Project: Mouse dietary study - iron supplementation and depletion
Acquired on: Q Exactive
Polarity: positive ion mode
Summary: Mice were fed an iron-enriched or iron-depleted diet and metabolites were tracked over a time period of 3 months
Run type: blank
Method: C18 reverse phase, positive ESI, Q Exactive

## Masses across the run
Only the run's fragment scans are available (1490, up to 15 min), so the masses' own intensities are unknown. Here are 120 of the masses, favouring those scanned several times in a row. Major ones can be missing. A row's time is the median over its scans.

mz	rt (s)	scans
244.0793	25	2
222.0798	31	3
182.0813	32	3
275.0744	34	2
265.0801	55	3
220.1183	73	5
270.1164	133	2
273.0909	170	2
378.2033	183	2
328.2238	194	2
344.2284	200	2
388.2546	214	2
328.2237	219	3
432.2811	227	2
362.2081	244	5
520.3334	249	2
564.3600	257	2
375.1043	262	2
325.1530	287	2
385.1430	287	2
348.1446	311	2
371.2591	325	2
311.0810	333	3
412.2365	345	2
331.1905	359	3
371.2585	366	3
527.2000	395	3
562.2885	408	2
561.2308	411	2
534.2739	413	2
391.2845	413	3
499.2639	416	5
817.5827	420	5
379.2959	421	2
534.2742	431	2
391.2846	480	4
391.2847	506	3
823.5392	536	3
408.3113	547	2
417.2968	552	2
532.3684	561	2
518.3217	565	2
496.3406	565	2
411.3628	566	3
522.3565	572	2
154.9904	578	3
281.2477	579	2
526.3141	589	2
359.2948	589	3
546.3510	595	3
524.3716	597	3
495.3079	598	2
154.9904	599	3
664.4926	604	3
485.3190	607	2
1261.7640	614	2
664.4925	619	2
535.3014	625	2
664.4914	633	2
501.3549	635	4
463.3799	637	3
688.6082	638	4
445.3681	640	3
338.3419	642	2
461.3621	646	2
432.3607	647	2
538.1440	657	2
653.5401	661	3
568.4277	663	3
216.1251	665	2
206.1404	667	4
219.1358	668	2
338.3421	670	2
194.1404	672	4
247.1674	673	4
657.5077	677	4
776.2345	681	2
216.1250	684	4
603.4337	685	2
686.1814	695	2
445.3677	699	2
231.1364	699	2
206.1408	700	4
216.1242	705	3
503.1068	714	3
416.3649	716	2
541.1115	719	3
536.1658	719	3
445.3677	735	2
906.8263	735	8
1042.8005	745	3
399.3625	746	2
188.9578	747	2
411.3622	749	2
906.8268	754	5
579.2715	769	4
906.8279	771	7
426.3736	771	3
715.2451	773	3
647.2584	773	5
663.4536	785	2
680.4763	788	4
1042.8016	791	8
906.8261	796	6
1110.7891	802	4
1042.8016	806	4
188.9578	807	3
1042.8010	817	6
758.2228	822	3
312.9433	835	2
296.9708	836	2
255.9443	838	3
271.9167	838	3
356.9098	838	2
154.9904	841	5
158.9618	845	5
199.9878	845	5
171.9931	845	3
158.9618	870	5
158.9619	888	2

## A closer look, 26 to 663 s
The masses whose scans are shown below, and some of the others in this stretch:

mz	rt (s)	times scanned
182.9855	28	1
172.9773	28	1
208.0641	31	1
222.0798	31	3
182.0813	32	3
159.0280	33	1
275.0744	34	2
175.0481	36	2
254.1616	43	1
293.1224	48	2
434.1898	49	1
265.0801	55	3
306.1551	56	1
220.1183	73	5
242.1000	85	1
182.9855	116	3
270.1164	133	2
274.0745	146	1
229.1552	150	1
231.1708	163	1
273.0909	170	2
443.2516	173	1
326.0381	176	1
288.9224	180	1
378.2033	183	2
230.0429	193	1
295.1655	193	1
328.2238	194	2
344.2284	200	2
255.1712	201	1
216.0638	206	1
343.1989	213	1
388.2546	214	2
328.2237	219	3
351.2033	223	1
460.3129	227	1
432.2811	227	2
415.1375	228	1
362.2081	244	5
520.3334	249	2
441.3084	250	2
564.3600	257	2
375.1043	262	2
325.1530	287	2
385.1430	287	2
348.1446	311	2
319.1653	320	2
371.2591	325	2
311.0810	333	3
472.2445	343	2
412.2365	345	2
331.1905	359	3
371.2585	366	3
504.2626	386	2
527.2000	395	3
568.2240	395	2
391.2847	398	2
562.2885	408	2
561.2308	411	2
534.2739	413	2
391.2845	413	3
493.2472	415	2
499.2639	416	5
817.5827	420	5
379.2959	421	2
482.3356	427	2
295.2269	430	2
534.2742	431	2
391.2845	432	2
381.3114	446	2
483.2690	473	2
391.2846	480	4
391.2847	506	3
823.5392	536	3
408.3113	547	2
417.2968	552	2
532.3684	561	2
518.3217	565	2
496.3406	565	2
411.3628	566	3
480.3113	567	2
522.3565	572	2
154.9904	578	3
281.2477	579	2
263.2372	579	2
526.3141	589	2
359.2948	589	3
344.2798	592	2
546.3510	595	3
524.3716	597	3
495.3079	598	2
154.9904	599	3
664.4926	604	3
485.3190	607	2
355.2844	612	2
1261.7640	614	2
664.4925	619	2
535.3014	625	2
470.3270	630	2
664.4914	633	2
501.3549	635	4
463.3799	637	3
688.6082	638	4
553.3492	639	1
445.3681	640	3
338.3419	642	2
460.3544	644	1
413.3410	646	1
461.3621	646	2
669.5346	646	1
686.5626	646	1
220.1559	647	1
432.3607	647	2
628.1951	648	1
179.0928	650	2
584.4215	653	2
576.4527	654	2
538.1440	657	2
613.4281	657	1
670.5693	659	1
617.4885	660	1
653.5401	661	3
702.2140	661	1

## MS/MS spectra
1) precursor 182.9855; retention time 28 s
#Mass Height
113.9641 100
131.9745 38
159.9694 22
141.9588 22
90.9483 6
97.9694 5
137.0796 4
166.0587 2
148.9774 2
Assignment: Reads as inorganic or metal-containing ion.

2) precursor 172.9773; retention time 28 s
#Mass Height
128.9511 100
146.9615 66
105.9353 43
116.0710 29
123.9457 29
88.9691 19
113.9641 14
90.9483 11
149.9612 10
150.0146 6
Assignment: Reads as inorganic or metal-containing ion.

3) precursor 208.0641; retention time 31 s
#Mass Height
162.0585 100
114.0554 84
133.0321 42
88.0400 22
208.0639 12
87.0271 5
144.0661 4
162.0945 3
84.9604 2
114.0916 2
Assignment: Likely 2-(carboxymethylamino)-4-methylsulfanylbutanoic acid, CSCCC(NCC(=O)O)C(=O)O (C7H13NO4S, [M+H]+). Class: Carboxylic acids and derivatives.
Chance of each structure for C7H13NO4S [M+H]+:
- 2-(carboxymethylamino)-4-methylsulfanylbutanoic acid, CSCCC(NCC(=O)O)C(=O)O (0.74)
- none of these (0.26)
Assigned peaks:
- 87.0271: C4H7S+
- 88.0400: C3H6NO2+
- 114.0554: C5H8NO2+ (loss of C2H6O2S)
- 133.0321: C5H9O2S+ (*C(CCSC)C(=O)O)
- 162.0585: C6H12NO2S+ (loss of CH2O2)
- 208.0639: C7H14NO4S+ (precursor)

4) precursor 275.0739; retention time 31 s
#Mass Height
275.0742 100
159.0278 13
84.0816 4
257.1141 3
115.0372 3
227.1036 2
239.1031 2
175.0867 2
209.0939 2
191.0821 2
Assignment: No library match. No formula scored well. Small ions: 84.0816 C5H10N+. Possible markers: 84.0816 (lysine or pipecolate immonium).

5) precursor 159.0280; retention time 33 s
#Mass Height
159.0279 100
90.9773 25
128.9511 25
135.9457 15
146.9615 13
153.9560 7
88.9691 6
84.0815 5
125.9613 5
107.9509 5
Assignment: Reads as inorganic or metal-containing ion.

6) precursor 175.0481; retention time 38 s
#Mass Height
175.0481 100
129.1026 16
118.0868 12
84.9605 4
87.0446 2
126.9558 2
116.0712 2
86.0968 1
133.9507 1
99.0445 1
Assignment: The ion is C7H8N2NaO2+. Another ion of the same compound would help confirm this.

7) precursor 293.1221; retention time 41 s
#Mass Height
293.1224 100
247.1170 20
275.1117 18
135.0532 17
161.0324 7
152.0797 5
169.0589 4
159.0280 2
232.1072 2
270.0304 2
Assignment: C11H18N4NaO4+; most likely C11H18N4O4 as [M+Na]+. No structure assigned. Class: Carboxylic acids and derivatives. This scan alone may not settle the call.
Assigned peaks:
- 135.0532: C5H8N2NaO+
- 152.0797: C5H11N3NaO+
- 159.0280: C5H4N4NaO+
- 161.0324: C6H6N2NaO2+
- 169.0589: C5H10N2NaO3+
- 232.1072: C10H15N3NaO2+ (loss of CH3NO2)
- 247.1170: C10H16N4NaO2+ (loss of CH2O2)
- 275.1117: C11H16N4NaO3+ (loss of H2O)
- 293.1224: C11H18N4NaO4+ (precursor)

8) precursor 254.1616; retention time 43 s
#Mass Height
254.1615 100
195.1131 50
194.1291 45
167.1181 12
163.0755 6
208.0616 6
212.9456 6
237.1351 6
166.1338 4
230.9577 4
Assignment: Tentatively Verpacamide A, NC(N)=NCCCC1NC(=O)C2CCCN2C1=O or a related isomer (C11H19N5O2, [M+H]+). Class: Carboxylic acids and derivatives.
Assigned peaks:
- 166.1338: C9H16N3+ (loss of C2H4N2O2)
- 167.1181: C9H15N2O+ (loss of C2H5N3O)
- 194.1291: C10H16N3O+ (loss of CH4N2O)
- 195.1131: C10H15N2O2+ (loss of CH5N3)
- 237.1351: C11H17N4O2+ (loss of NH3)
- 254.1615: C11H20N5O2+ (precursor)

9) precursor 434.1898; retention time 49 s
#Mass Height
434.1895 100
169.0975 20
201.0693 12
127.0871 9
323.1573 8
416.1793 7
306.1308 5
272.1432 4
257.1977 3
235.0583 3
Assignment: C17H32N5O4S2+; most likely C17H31N5O4S2 as [M+H]+. No structure assigned. Class: Carboxylic acids and derivatives.
Assigned peaks:
- 127.0871: C6H11N2O+
- 169.0975: C8H13N2O2+
- 201.0693: C8H13N2O2S+
- 257.1977: C12H25N4O2+
- 272.1432: C12H22N3O2S+
- 306.1308: C12H24N3O2S2+
- 323.1573: C12H27N4O2S2+
- 416.1793: C17H30N5O3S2+ (loss of H2O)
- 434.1895: C17H32N5O4S2+ (precursor)

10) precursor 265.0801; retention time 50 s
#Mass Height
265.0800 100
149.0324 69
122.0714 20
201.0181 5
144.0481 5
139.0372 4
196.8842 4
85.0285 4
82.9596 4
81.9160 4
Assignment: Likely Thymidine, Cc1cn(C2CC(O)C(CO)O2)c(=O)[nH]c1=O (C10H14N2O5, [M+Na]+). Class: Pyrimidine nucleosides.
Chance of each structure for C10H14N2O5 [M+Na]+:
- Thymidine, Cc1cn(C2CC(O)C(CO)O2)c(=O)[nH]c1=O (0.76)
- none of these (0.24)
Assigned peaks:
- 85.0285: C4H5O2+
- 139.0372: C5H8NaO3+
- 149.0324: C5H6N2NaO2+
- 265.0800: C10H14N2NaO5+ (precursor)

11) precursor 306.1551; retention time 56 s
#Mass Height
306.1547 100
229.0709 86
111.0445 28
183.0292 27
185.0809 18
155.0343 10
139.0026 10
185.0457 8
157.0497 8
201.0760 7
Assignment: Best ion formula, uncertain: C13H24NO7+.
Assigned peaks:
- 111.0445: C6H7O2+
- 155.0343: C7H7O4+
- 157.0497: C7H9O4+
- 185.0809: C9H13O4+
- 201.0760: C9H13O5+
- 229.0709: C10H13O6+
- 306.1547: C13H24NO7+ (precursor)

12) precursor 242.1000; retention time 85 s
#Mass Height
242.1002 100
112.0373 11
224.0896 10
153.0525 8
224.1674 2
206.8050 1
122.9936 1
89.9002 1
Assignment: Likely pantothenic acid, CC(C)(CO)C(O)C(=O)NCCC(=O)O (C9H17NO5, [M+Na]+).
Chance of each structure for C9H17NO5 [M+Na]+:
- pantothenic acid, CC(C)(CO)C(O)C(=O)NCCC(=O)O (0.84)
- none of these (0.16)
Assigned peaks:
- 112.0373: C3H7NNaO2+
- 153.0525: C6H10NaO3+ (loss of C3H7NO2)
- 224.0896: C9H15NNaO4+ (loss of H2O)
- 242.1002: C9H17NNaO5+ (precursor)

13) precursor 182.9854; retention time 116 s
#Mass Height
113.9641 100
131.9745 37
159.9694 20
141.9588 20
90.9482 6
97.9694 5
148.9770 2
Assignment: Reads as inorganic or metal-containing ion.

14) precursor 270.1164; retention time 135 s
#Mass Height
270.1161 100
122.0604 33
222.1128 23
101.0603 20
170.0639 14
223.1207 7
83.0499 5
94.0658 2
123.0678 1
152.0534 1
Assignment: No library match. Tentative formulas, best first: C13H20NO3S+ 0.84. Top candidate: [M+H]+ of C13H19NO3S. Under C13H20NO3S+: fragment formulas: 222.1128 C12H16NO3+, 170.0639 C8H12NOS+, 122.0604 C7H8NO+, 101.0603 C5H9O2+, 94.0658 C6H8N+, 83.0499 C5H7O+. Precursor loses CH4S to 222.1128.

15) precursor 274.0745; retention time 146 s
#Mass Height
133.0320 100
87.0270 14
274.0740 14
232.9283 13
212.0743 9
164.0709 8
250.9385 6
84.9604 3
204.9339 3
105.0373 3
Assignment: Best ion formula, uncertain: C11H16NO5S+. Class: Carboxylic acids and derivatives.
Assigned peaks:
- 87.0270: C4H7S+
- 133.0320: C5H9O2S+
- 164.0709: C9H10NO2+
- 212.0743: C10H14NO2S+ (loss of CH2O3)
- 274.0740: C11H16NO5S+ (precursor)

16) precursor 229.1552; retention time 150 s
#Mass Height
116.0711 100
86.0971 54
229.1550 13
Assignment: Tentatively H-Ile-Pro-OH, CCC(C)C(N)C(=O)N1CCCC1C(=O)O or a related isomer (C11H20N2O3, [M+H]+). Class: Carboxylic acids and derivatives.
Chance of each structure for C11H20N2O3 [M+H]+:
- H-Ile-Pro-OH, CCC(C)C(N)C(=O)N1CCCC1C(=O)O (0.39)
- Leucylproline, CC(C)CC(N)C(=O)N1CCCC1C(=O)O (0.11)
- none of these (0.50)
Assigned peaks:
- 86.0971: C5H12N+
- 116.0711: C5H10NO2+
- 229.1550: C11H21N2O3+ (precursor)

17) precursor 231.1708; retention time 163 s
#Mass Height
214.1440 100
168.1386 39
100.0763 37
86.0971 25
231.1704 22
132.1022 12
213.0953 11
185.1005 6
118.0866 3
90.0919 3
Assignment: Tentatively 2-(5-aminopentanoylamino)-4-methylpentanoic acid, CC(C)CC(NC(=O)CCCCN)C(=O)O or a related isomer (C11H22N2O3, [M+H]+).
Assigned peaks:
- 86.0971: C5H12N+
- 100.0763: C5H10NO+
- 132.1022: C6H14NO2+ (loss of C5H9NO)
- 168.1386: C10H18NO+ (loss of CH5NO2)
- 214.1440: C11H20NO3+ (loss of NH3)
- 231.1704: C11H23N2O3+ (precursor)

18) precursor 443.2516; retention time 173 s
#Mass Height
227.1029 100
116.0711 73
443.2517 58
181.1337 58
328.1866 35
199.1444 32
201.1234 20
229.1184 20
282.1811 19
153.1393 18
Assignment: C20H35N4O7+; most likely C20H34N4O7 as [M+H]+. No structure assigned.
Assigned peaks:
- 116.0711: C5H10NO2+
- 153.1393: C9H17N2+
- 181.1337: C10H17N2O+
- 199.1444: C10H19N2O2+
- 201.1234: C9H17N2O3+
- 227.1029: C10H15N2O4+
- 229.1184: C10H17N2O4+
- 282.1811: C14H24N3O3+
- 328.1866: C15H26N3O5+
- 443.2517: C20H35N4O7+ (precursor)

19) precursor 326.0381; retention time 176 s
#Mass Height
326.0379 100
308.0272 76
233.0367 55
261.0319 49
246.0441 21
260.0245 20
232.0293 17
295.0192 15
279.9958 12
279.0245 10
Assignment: Likely Urothion, CSc1c(C(O)CO)sc2nc3nc(N)[nH]c(=O)c3nc12 (C11H11N5O3S2, [M+H]+). Class: Pteridines and derivatives.
Chance of each structure for C11H11N5O3S2 [M+H]+:
- Urothion, CSc1c(C(O)CO)sc2nc3nc(N)[nH]c(=O)c3nc12 (0.76)
- none of these (0.24)
Assigned peaks:
- 232.0293: C9H6N5OS+ (loss of C2H6O2S)
- 233.0367: C9H7N5OS+•
- 260.0245: C10H6N5O2S+
- 261.0319: C10H7N5O2S+•
- 279.0245: C10H9N5OS2+•
- 279.9958: C9H6N5O2S2+ (loss of C2H6O)
- 295.0192: C10H9N5O2S2+•
- 308.0272: C11H10N5O2S2+ (loss of H2O)
- 326.0379: C11H12N5O3S2+ (precursor)

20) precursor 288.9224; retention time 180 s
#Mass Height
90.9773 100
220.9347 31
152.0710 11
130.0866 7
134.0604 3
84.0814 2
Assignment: Reads as inorganic or metal-containing ion. This scan alone may not settle the call.

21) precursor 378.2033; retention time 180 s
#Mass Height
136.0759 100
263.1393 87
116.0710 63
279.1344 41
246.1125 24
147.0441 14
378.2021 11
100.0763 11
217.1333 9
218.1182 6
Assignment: Tentatively Val-Tyr-Pro, CC(C)C(N)C(=O)NC(Cc1ccc(O)cc1)C(=O)N1CCCC1C(=O)O or a related isomer (C19H27N3O5, [M+H]+). Class: Carboxylic acids and derivatives.
Chance of each structure for C19H27N3O5 [M+H]+:
- Val-Tyr-Pro, CC(C)C(N)C(=O)NC(Cc1ccc(O)cc1)C(=O)N1CCCC1C(=O)O (0.13)
- NCCCCC(=O)NC(Cc1ccc(O)cc1)C(=O)N1CCCC1C(=O)O (in silico) (0.11)
- Tyr-Val-Pro, CC(C)C(NC(=O)C(N)Cc1ccc(O)cc1)C(=O)N1CCCC1C(=O)O (0.07)
- none of these (0.69)
Assigned peaks:
- 100.0763: C5H10NO+
- 116.0710: C5H10NO2+
- 136.0759: C8H10NO+
- 147.0441: C9H7O2+
- 218.1182: C13H16NO2+
- 246.1125: C14H16NO3+
- 263.1393: C14H19N2O3+
- 279.1344: C14H19N2O4+ (loss of C5H9NO)
- 378.2021: C19H28N3O5+ (precursor)

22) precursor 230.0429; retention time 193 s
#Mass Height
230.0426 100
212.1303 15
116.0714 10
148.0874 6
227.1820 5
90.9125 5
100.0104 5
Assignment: The ion is C10H9NNaO4+. Another ion of the same compound would help confirm this.

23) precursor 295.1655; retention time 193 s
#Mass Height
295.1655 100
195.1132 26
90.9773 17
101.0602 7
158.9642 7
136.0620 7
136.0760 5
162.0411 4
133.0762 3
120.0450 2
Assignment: C15H23N2O4+; most likely C15H22N2O4 as [M+H]+. No structure assigned. Class: Carboxylic acids and derivatives. This scan alone may not settle the call.
Chance of each structure for C15H22N2O4 [M+H]+:
- H-Tyr-Ile-OH, CCC(C)C(NC(=O)C(N)Cc1ccc(O)cc1)C(=O)O (0.14)
- H-Tyr-Leu-OH, CC(C)CC(NC(=O)C(N)Cc1ccc(O)cc1)C(=O)O (0.08)
- none of these (0.78)
Assigned peaks:
- 101.0602: C5H9O2+
- 120.0450: C7H6NO+
- 133.0762: C8H9N2+
- 136.0760: C8H10NO+
- 195.1132: C10H15N2O2+
- 295.1655: C15H23N2O4+ (precursor)

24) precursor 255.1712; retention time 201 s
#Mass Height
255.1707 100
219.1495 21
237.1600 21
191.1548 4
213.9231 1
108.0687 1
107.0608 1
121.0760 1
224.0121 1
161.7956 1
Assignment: C13H23N2O3+; most likely C13H22N2O3 as [M+H]+. No structure assigned.
Chance of each structure for C13H22N2O3 [M+H]+:
- O=C(O)CCCCCCCCC(O)c1cnc[nH]1 (in silico) (0.11)
- none of these (0.89)
Assigned peaks:
- 191.1548: C12H19N2+ (loss of CH2O2 + H2O)
- 219.1495: C13H19N2O+ (loss of 2 H2O)
- 237.1600: C13H21N2O2+ (loss of H2O)
- 255.1707: C13H23N2O3+ (precursor)

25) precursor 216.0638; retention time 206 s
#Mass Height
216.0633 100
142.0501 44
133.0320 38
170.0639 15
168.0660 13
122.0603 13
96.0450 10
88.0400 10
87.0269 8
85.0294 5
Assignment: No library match. No formula scored well. Small ions: 168.0660 C8H10NO3+, 142.0501 C6H8NO3+, 122.0603 C7H8NO+, 96.0450 C5H6NO+, 88.0400 C3H6NO2+, 85.0294 C4H5O2+.

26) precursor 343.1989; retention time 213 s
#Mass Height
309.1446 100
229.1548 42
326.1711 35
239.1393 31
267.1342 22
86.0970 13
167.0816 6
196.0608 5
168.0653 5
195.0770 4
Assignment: Best ion formula, uncertain: C15H27N4O5+.
Assigned peaks:
- 86.0970: C5H12N+
- 167.0816: C8H11N2O2+
- 168.0653: C8H10NO3+
- 195.0770: C9H11N2O3+
- 196.0608: C9H10NO4+
- 229.1548: C11H21N2O3+
- 239.1393: C12H19N2O3+
- 267.1342: C13H19N2O4+ (loss of C2H8N2O)
- 326.1711: C15H24N3O5+ (loss of NH3)

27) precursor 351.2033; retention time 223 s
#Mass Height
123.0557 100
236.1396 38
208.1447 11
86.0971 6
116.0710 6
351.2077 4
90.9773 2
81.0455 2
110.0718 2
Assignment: C17H27N4O4+; most likely C17H26N4O4 as [M+H]+. No structure assigned. Class: Carboxylic acids and derivatives.
Assigned peaks:
- 86.0971: C5H12N+
- 116.0710: C5H10NO2+
- 123.0557: C6H7N2O+
- 208.1447: C11H18N3O+
- 236.1396: C12H18N3O2+
- 351.2077: C17H27N4O4+ (precursor)

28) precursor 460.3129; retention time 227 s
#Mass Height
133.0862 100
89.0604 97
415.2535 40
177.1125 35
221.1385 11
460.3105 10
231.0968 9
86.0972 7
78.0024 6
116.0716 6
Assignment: Tentatively PEG-10EO, CCOCCOCCOCCOCCOCCOCCOCCOCCOCCO (C20H42O10, [M+NH4]+).
Chance of each structure for C20H42O10 [M+NH4]+:
- PEG-10EO, CCOCCOCCOCCOCCOCCOCCOCCOCCOCCO (0.53)
- none of these (0.47)
Assigned peaks:
- 89.0604: C4H9O2+
- 133.0862: C6H13O3+
- 177.1125: C8H17O4+
- 221.1385: C10H21O5+
- 415.2535: C18H39O10+ (loss of C2H7N)
- 460.3105: C20H46NO10+ (precursor)

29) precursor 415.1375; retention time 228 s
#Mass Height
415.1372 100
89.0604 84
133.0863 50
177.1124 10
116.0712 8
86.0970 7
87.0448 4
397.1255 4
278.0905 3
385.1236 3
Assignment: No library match. Tentative formulas, best first: C16H24N4O7P+ 0.13. Small ions: 133.0863 C6H13O3+, 116.0712 C5H10NO2+, 89.0604 C4H9O2+, 86.0970 C5H12N+. Possible markers: 133.0863 (polyethylene glycol unit), 89.0604 (polyethylene glycol unit).

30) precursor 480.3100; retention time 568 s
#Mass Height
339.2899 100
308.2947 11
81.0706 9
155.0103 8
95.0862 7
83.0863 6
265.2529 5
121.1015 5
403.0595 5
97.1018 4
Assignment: Lipid: LPE 18:1 (C23H46NO7P, [M+H]+). The chain is known only by its carbons and double bonds.
Assigned peaks:
- 81.0706: C6H9+
- 83.0863: C6H11+
- 95.0862: C7H11+
- 97.1018: C7H13+
- 121.1015: C9H13+
- 155.0103: C3H8O5P+
- 265.2529: C18H33O+
- 308.2947: C20H38NO+
- 339.2899: C21H39O3+

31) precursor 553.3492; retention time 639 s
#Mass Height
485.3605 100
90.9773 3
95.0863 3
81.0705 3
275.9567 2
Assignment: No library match. Tentative formulas, best first: C29H49N2O8+ 0.36; C27H54O9P+ 0.28.

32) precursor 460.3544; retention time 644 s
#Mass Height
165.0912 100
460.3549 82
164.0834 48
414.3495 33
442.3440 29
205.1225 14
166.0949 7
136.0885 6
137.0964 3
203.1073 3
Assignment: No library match. Tentative formulas, best first: C27H46N3O3+ 0.66; C25H51NO4P+ 0.34. Top candidate: [M+H]+ of C27H45N3O3. Under C27H46N3O3+: assigned ions: 442.3440 C27H44N3O2+, 414.3495 C26H44N3O+, 205.1225 C13H17O2+, 165.0912 C10H13O2+. Precursor loses H2O to 442.3440, CH2O2 to 414.3495.

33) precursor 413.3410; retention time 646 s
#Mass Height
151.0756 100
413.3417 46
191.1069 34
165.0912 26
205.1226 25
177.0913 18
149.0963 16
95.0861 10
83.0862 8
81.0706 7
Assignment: Tentatively CC(C)=CCCC(C)CCCC(C)=CCCC1(C)CCc2cc(O)c(C)c(C)c2O1 or a related isomer (C28H44O2, [M+H]+). Class: Prenol lipids.
Chance of each structure for C28H44O2 [M+H]+:
- CC(C)=CCCC(C)CCCC(C)=CCCC1(C)CCc2cc(O)c(C)c(C)c2O1 (0.37)
- CC(=CCCC1(C)CCc2c(C)c(O)cc(C)c2O1)CCC=C(C)CCCC(C)C (0.20)
- C=CC(C(C)CCC=C(C)CCCC(C)C)C1(C)CCc2c(C)c(O)cc(C)c2O1 (0.03)
- none of these (0.40)
Assigned peaks:
- 81.0706: C6H9+
- 83.0862: C6H11+
- 95.0861: C7H11+
- 149.0963: C10H13O+
- 151.0756: C9H11O2+
- 165.0912: C10H13O2+
- 177.0913: C11H13O2+
- 191.1069: C12H15O2+
- 205.1226: C13H17O2+
- 413.3417: C28H45O2+ (precursor)

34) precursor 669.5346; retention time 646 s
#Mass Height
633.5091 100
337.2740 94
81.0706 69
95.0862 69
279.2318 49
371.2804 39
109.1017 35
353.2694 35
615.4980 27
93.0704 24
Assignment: Best ion formula, uncertain: C39H73O8+.
Assigned peaks:
- 81.0706: C6H9+
- 93.0704: C7H9+
- 95.0862: C7H11+
- 109.1017: C8H13+
- 279.2318: C18H31O2+
- 337.2740: C21H37O3+
- 353.2694: C21H37O4+
- 371.2804: C21H39O5+
- 615.4980: C39H67O5+ (loss of 3 H2O)
- 633.5091: C39H69O6+ (loss of 2 H2O)

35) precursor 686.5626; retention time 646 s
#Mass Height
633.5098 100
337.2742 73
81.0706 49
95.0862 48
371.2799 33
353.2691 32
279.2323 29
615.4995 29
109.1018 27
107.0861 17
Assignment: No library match. No formula scored well. Small ions: 109.1018 C8H13+, 107.0861 C8H11+, 95.0862 C7H11+, 81.0706 C6H9+.

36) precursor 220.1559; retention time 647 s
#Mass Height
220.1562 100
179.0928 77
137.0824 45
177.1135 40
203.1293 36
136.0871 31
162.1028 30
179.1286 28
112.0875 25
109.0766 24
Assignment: Best ion formula, uncertain: C11H18N5+.
Assigned peaks:
- 109.0766: C6H9N2+
- 112.0875: C5H10N3+
- 136.0871: C7H10N3+ (loss of C4H8N2)
- 137.0824: C6H9N4+ (loss of C5H9N)
- 162.1028: C9H12N3+ (loss of C2H6N2)
- 203.1293: C11H15N4+ (loss of NH3)
- 220.1562: C11H18N5+ (precursor)

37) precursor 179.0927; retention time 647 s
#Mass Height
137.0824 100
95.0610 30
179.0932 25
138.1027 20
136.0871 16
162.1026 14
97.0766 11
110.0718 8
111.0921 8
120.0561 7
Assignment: C8H11N4O+; most likely C8H10N4O as [M+H]+. No structure assigned.
Assigned peaks:
- 95.0610: C5H7N2+ (loss of C3H4N2O)
- 97.0766: C5H9N2+ (loss of C3H2N2O)
- 110.0718: C5H8N3+ (loss of C3H3NO)
- 111.0921: C6H11N2+ (loss of C2N2O)
- 120.0561: C6H6N3+ (loss of C2H5NO)
- 136.0871: C7H10N3+ (loss of HNCO)
- 137.0824: C6H9N4+ (loss of C2H2O)
- 179.0932: C8H11N4O+ (precursor)

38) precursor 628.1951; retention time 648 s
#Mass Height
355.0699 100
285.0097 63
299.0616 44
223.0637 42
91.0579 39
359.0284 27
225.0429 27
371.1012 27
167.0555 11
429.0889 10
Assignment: Reads as siloxane background ion.

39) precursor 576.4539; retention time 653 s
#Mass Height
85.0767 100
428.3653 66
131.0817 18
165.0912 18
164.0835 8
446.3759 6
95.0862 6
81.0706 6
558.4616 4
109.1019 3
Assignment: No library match. No formula scored well. Small ions: 131.0817 C5H11N2O2+, 95.0862 C7H11+, 85.0767 C4H9N2+, 81.0706 C6H9+.

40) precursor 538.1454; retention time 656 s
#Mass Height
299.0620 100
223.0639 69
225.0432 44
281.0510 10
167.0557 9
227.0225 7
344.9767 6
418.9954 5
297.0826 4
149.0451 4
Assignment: Reads as siloxane background ion.

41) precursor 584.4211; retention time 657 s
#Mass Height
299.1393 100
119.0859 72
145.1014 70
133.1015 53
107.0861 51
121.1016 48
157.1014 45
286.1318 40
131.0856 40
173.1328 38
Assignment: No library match. No formula scored well. Small ions: 173.1328 C13H17+, 157.1014 C12H13+, 145.1014 C11H13+, 133.1015 C10H13+, 131.0856 C10H11+, 121.1016 C9H13+, 119.0859 C9H11+, 107.0861 C8H11+.

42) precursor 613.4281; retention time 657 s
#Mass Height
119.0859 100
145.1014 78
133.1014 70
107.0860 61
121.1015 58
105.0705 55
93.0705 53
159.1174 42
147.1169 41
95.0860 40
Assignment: Best ion formula, uncertain: C41H57O4+.
Assigned peaks:
- 93.0705: C7H9+
- 95.0860: C7H11+
- 105.0705: C8H9+
- 107.0860: C8H11+
- 119.0859: C9H11+
- 121.1015: C9H13+
- 133.1014: C10H13+
- 145.1014: C11H13+
- 147.1169: C11H15+
- 159.1174: C12H15+

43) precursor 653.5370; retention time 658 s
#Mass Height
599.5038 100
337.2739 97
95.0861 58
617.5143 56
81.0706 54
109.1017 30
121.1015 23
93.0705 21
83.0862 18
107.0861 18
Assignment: Best ion formula, uncertain: C39H73O7+.
Assigned peaks:
- 81.0706: C6H9+
- 83.0862: C6H11+
- 93.0705: C7H9+
- 95.0861: C7H11+
- 107.0861: C8H11+
- 109.1017: C8H13+
- 121.1015: C9H13+
- 337.2739: C21H37O3+
- 599.5038: C39H67O4+ (loss of 3 H2O)
- 617.5143: C39H69O5+ (loss of 2 H2O)

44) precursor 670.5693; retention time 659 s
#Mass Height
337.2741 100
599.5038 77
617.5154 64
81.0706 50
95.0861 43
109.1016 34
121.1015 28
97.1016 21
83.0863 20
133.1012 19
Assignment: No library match. No formula scored well. Small ions: 133.1012 C10H13+, 121.1015 C9H13+, 109.1016 C8H13+, 97.1016 C7H13+, 95.0861 C7H11+, 83.0863 C6H11+, 81.0706 C6H9+.

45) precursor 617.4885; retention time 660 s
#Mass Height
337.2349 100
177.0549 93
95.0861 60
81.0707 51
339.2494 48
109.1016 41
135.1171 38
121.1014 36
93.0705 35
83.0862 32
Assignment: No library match. No formula scored well. Small ions: 135.1171 C10H15+, 121.1014 C9H13+, 109.1016 C8H13+, 95.0861 C7H11+, 93.0705 C7H9+, 83.0862 C6H11+, 81.0707 C6H9+.

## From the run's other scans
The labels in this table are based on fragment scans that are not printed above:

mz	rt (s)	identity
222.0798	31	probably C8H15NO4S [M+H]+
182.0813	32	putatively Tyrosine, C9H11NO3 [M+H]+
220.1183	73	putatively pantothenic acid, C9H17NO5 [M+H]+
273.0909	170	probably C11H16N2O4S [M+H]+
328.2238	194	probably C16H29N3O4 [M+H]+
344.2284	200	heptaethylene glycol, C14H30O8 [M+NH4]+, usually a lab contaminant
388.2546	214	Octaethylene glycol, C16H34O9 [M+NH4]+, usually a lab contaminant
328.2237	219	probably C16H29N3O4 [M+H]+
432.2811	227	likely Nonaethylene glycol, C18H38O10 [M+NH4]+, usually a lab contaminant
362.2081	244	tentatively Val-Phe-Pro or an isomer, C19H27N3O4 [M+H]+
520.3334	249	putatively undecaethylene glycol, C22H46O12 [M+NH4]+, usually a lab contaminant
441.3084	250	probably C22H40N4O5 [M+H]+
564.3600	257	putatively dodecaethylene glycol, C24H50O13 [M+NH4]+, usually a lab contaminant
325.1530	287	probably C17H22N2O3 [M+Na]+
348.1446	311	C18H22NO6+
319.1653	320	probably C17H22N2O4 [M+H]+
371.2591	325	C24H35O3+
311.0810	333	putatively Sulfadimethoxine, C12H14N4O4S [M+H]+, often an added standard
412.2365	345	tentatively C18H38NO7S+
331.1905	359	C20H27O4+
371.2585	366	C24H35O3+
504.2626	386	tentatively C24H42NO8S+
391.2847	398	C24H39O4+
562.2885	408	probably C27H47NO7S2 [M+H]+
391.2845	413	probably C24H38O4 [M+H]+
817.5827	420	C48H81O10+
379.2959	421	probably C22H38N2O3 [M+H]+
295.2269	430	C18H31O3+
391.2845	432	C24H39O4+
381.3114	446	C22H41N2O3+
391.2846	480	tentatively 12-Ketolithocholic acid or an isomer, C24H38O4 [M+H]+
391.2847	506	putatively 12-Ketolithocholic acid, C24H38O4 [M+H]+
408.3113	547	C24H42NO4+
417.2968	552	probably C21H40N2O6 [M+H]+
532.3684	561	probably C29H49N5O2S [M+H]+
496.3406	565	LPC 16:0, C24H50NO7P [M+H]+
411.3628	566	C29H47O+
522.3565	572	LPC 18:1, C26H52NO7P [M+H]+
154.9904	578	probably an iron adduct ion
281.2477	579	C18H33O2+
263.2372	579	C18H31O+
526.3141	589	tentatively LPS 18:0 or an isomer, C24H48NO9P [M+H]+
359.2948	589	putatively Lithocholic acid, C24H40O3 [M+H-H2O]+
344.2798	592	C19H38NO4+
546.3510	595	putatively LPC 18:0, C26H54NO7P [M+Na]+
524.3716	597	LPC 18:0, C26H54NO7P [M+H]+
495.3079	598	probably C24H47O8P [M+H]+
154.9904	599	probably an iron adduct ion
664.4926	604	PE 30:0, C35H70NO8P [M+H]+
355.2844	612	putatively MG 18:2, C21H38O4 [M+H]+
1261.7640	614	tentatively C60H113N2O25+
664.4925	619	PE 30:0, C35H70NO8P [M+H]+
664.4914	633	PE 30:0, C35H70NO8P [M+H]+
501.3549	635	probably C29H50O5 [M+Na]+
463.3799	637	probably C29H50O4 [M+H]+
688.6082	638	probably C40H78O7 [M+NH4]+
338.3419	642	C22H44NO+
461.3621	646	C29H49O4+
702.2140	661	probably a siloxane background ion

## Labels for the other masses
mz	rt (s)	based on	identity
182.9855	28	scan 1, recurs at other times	probably an inorganic or metal-containing ion (perhaps background, or a peak's tail)
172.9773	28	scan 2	probably an inorganic or metal-containing ion
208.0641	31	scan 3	likely 2-(carboxymethylamino)-4-methylsulfanylbutanoic acid, C7H13NO4S [M+H]+
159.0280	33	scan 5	probably an inorganic or metal-containing ion
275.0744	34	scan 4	not assigned
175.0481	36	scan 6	probably C7H8N2NaO2+
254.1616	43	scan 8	tentatively Verpacamide A or an isomer, C11H19N5O2 [M+H]+
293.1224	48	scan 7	probably C11H18N4O4 [M+Na]+
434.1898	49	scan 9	probably C17H31N5O4S2 [M+H]+
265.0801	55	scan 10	likely Thymidine, C10H14N2O5 [M+Na]+
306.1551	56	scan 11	tentatively C13H24NO7+
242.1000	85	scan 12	likely pantothenic acid, C9H17NO5 [M+Na]+
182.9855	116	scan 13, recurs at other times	probably an inorganic or metal-containing ion (perhaps background, or a peak's tail)
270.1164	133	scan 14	not assigned
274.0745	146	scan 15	tentatively C11H16NO5S+
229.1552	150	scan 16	tentatively H-Ile-Pro-OH or an isomer, C11H20N2O3 [M+H]+
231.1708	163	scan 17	tentatively 2-(5-aminopentanoylamino)-4-methylpentanoic acid or an isomer, C11H22N2O3 [M+H]+
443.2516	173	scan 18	probably C20H34N4O7 [M+H]+
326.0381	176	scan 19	likely Urothion, C11H11N5O3S2 [M+H]+
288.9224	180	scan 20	probably an inorganic or metal-containing ion
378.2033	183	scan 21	tentatively Val-Tyr-Pro or an isomer, C19H27N3O5 [M+H]+
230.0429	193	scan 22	probably C10H9NNaO4+
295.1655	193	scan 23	probably C15H22N2O4 [M+H]+
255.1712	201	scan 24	probably C13H22N2O3 [M+H]+
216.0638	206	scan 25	not assigned
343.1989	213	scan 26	tentatively C15H27N4O5+
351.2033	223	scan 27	probably C17H26N4O4 [M+H]+
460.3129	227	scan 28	tentatively PEG-10EO, C20H42O10 [M+NH4]+, usually a lab contaminant
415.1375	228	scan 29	not assigned
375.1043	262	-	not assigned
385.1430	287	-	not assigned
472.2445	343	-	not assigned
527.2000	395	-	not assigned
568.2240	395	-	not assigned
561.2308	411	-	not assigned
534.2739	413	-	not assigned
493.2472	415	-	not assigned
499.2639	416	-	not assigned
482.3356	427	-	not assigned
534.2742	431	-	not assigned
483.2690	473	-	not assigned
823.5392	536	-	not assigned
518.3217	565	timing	probably [M+Na]+ of the molecule that gives 496.3406 (LPC 16:0)
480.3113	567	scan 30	LPE 18:1, C23H46NO7P [M+H]+
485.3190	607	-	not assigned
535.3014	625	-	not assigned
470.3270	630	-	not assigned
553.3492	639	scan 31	not assigned
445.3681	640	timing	probably [M+H-H2O]+ of the molecule that gives 463.3799 (C29H50O4)
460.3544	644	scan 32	not assigned
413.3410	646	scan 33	tentatively CC(C)=CCCC(C)CCCC(C)=CCCC1(C)CCc2cc(O)c(C)c(C)c2O1 or an isomer, C28H44O2 [M+H]+
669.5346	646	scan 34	tentatively C39H73O8+
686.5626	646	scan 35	not assigned
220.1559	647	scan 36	tentatively C11H18N5+
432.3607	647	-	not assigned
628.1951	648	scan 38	probably a siloxane background ion
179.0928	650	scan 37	probably C8H10N4O [M+H]+
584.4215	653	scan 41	not assigned
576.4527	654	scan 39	not assigned
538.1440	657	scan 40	probably a siloxane background ion
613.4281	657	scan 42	tentatively C41H57O4+
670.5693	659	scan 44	not assigned
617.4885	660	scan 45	not assigned
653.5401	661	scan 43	tentatively C39H73O7+

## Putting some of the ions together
- At 565 s, 2 masses probably come from one molecule, LPC 16:0 (C24H50NO7P): 496.3406 [M+H]+ and 518.3217 [M+Na]+.
- At 637 s, 2 masses probably come from one molecule, C29H50O4: 463.3799 [M+H]+ and 445.3681 [M+H-H2O]+.